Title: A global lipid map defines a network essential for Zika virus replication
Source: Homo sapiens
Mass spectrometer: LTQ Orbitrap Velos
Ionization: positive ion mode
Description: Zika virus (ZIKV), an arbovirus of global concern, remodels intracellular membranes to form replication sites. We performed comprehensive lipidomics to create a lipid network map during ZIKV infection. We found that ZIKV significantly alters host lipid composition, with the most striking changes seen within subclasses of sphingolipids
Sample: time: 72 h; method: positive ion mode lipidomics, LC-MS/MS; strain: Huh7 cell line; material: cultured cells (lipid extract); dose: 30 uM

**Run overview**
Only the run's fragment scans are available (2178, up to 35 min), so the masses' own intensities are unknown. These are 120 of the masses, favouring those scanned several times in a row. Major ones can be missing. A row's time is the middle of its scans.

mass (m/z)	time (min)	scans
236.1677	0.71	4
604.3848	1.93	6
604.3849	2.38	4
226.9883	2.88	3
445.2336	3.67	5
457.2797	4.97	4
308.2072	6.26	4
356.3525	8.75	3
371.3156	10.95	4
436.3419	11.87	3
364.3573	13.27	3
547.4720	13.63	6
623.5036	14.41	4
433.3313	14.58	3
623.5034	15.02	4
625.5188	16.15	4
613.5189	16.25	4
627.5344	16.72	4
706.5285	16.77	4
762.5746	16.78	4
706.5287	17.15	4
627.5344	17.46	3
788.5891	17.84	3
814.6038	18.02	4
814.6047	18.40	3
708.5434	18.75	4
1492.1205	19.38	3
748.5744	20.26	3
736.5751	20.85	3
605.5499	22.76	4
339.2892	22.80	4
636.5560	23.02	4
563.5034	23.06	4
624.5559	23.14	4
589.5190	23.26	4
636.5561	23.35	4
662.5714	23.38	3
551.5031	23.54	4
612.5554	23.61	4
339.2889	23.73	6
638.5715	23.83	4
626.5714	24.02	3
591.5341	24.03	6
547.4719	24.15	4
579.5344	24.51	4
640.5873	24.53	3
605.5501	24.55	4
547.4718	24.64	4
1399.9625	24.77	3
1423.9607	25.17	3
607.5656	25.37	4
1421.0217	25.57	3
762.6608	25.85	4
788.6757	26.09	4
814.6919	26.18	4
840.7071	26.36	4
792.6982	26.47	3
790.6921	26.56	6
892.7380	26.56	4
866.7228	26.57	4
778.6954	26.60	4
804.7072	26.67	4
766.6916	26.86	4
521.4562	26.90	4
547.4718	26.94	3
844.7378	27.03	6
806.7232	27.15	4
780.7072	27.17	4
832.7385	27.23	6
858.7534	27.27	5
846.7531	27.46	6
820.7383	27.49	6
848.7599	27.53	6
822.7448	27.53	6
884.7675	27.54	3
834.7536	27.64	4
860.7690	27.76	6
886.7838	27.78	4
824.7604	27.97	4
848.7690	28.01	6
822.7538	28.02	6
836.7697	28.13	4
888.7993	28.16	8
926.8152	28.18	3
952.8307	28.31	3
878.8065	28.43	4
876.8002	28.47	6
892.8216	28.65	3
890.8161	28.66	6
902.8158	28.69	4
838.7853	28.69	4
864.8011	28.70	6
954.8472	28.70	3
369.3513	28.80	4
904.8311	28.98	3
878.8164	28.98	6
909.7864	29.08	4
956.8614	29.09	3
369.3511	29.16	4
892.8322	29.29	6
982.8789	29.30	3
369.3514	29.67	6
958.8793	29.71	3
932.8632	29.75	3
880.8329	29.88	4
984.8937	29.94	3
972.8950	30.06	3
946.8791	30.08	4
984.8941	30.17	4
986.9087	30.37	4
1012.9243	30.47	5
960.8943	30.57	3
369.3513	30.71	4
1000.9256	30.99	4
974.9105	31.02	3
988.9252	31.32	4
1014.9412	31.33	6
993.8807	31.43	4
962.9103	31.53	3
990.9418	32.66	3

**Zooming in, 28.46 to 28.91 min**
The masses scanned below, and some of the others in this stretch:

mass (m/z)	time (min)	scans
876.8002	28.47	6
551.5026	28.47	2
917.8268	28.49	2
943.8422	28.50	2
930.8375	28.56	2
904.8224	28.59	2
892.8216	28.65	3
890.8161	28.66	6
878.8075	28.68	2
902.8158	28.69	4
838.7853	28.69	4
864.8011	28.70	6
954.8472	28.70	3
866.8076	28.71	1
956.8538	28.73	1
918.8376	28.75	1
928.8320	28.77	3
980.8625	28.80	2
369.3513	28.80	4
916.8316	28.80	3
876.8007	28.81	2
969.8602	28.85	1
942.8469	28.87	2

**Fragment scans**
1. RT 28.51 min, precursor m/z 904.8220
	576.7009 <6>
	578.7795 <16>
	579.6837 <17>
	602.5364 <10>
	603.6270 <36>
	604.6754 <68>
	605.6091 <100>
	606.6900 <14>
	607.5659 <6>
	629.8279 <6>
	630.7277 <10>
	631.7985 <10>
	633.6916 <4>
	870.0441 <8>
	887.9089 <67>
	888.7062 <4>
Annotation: Tentative composition C57H108NO6+. Class: Glycerolipids. What was isolated is the M+2 isotope of that ion.

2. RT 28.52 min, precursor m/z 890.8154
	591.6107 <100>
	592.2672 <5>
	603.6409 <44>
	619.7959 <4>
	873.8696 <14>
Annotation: Tentative composition C56H108NO6+.

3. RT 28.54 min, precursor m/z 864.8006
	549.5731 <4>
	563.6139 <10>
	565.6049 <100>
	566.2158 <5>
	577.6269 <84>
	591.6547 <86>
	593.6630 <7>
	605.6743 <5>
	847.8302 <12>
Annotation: Ion formula C54H106NO6+; adduct and structure open. A better scan would help confirm this.

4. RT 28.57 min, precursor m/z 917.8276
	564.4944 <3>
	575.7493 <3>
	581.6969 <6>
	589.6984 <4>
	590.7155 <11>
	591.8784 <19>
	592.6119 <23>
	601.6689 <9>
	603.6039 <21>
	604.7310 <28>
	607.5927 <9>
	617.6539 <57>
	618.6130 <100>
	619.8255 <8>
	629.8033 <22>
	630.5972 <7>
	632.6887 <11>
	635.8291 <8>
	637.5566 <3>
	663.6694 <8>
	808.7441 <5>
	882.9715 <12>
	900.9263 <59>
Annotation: Tentative composition C57H109N2O6+. This ion alone may not settle the call.

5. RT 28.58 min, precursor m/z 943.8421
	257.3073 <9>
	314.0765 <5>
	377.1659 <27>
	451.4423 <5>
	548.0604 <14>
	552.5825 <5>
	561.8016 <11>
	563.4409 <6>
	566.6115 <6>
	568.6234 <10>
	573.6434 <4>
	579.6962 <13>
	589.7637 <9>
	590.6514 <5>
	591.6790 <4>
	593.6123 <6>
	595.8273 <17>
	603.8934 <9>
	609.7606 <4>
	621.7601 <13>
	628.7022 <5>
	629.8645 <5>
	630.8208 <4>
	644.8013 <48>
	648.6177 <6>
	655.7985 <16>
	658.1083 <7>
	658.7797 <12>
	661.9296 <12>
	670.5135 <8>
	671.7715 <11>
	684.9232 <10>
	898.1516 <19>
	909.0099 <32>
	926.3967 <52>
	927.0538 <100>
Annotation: Ion formula C59H111N2O6+; adduct and structure open. This ion alone may not settle the call.

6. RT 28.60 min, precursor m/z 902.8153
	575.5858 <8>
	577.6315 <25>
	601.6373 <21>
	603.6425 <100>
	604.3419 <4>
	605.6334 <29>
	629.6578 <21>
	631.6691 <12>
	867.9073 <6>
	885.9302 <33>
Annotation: Tentative composition C57H108NO6+.
Peaks:
  629.6578 C44H85O+
  603.6425 C42H83O+

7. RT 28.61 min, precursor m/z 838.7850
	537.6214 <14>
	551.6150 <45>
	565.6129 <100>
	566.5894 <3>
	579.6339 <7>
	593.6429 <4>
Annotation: Tentative composition C52H104NO6+. A better scan would help confirm this.

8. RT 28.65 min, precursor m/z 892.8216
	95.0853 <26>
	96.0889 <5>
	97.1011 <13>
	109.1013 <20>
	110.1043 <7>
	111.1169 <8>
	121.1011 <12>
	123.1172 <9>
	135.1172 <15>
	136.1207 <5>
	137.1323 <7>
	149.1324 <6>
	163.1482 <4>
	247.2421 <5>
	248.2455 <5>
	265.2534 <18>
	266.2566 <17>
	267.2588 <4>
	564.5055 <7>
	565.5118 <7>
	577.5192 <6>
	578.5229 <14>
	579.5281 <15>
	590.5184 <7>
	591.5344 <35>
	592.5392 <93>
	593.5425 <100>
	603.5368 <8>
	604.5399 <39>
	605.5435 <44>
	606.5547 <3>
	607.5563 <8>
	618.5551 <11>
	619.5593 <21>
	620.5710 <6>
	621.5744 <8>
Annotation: Tentative composition C56H108NO6+. What was isolated is the M+2 isotope of that ion.

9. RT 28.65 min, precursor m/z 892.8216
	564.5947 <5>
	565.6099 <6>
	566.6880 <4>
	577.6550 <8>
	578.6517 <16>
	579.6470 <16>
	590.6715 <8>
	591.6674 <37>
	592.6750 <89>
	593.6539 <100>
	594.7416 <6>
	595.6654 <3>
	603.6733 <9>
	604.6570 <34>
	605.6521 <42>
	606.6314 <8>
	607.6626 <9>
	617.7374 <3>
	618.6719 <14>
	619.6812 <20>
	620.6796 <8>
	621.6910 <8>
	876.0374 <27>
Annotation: Ion formula C56H108NO6+; adduct and structure open. What was isolated is the M+2 isotope of that ion.

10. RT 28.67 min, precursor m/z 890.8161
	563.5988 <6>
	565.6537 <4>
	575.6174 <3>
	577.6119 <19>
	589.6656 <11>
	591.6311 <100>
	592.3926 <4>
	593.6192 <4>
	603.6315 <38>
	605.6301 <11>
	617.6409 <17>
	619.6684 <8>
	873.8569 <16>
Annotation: Ion formula C56H108NO6+; adduct and structure open. Class: Glycerolipids. A better scan would help confirm this.
Peaks:
  589.6656 C42H85+

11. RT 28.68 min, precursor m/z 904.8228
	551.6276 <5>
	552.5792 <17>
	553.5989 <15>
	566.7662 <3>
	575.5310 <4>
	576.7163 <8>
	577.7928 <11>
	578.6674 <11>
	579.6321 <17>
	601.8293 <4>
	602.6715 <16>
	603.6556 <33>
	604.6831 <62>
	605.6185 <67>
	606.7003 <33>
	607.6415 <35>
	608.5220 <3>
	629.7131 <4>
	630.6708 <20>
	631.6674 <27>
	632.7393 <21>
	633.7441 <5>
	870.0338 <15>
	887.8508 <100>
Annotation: Tentative composition C57H108NO6+. What was isolated is the M+2 isotope of that ion.

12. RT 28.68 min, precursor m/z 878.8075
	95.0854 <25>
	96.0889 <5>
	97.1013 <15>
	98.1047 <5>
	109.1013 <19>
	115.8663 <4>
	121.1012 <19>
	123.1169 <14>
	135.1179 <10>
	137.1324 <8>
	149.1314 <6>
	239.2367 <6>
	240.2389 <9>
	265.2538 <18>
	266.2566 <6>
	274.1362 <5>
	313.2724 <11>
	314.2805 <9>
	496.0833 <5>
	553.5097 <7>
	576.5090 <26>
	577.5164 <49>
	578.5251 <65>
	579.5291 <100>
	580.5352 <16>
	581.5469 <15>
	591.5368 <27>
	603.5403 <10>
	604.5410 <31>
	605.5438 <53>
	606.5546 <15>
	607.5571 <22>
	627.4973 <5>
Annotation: Tentative composition C55H106NO6+. What was isolated is the M+2 isotope of that ion.

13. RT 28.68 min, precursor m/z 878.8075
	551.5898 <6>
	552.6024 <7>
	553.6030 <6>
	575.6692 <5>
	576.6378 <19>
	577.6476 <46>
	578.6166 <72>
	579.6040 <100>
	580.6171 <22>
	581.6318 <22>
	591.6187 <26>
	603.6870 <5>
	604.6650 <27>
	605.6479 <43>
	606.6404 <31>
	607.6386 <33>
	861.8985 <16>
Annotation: Ion formula C55H106NO6+; adduct and structure open. What was isolated is the M+2 isotope of that ion.

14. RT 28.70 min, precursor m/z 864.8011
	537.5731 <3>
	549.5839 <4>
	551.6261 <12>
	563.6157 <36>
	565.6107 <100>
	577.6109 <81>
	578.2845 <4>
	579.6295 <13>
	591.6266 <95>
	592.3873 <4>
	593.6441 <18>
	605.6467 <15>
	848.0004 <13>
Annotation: Ion formula C54H106NO6+; adduct and structure open. A better scan would help confirm this.

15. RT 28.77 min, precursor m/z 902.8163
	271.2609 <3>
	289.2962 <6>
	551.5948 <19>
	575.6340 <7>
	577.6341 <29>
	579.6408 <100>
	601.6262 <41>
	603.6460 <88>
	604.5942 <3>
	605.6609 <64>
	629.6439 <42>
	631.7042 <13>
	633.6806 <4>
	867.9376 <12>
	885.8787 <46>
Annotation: Ion formula C57H108NO6+; adduct and structure open.

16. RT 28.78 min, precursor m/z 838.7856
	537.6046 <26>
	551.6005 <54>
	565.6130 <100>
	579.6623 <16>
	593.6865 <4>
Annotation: Tentative composition C52H104NO6+. A better scan would help confirm this.

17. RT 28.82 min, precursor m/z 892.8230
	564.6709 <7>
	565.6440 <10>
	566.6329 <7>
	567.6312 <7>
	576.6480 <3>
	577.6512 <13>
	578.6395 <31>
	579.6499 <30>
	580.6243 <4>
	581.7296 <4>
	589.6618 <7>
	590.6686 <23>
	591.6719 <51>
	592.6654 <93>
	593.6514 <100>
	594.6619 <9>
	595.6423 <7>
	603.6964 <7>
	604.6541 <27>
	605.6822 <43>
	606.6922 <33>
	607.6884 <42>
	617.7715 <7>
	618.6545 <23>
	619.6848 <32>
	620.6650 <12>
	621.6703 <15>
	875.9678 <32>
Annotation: Tentative composition C56H108NO6+. What was isolated is the M+2 isotope of that ion.

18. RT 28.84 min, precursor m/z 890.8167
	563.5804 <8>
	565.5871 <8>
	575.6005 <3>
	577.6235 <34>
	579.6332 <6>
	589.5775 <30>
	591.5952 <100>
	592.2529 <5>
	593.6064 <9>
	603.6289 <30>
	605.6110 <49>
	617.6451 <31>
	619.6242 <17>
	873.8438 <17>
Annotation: Tentative composition C56H108NO6+.

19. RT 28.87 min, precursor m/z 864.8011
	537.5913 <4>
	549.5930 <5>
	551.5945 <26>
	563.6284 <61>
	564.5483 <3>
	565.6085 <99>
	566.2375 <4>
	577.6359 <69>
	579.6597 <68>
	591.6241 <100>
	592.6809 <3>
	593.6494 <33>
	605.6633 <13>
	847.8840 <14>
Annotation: Tentative composition C54H106NO6+.

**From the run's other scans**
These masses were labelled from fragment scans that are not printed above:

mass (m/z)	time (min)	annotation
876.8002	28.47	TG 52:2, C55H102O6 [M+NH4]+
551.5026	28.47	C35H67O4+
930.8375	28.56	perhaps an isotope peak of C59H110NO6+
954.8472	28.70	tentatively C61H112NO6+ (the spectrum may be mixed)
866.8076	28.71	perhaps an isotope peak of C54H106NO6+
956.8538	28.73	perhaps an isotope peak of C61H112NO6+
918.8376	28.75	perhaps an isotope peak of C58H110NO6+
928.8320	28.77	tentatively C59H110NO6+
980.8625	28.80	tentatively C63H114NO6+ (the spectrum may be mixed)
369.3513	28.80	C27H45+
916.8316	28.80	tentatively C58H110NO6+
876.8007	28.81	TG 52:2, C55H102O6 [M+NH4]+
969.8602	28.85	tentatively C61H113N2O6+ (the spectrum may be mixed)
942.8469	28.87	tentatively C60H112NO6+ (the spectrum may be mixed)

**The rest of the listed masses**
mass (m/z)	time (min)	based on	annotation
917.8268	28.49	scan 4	tentatively C57H109N2O6+
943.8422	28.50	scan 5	probably C59H111N2O6+
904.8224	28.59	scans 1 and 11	perhaps an isotope peak of C57H108NO6+
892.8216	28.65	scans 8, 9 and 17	perhaps an isotope peak of C56H108NO6+
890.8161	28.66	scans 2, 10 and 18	tentatively C56H108NO6+
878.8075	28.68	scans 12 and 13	perhaps an isotope peak of C55H106NO6+
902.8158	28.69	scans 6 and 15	tentatively C57H108NO6+
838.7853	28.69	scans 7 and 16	tentatively C52H104NO6+
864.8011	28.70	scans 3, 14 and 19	probably C54H106NO6+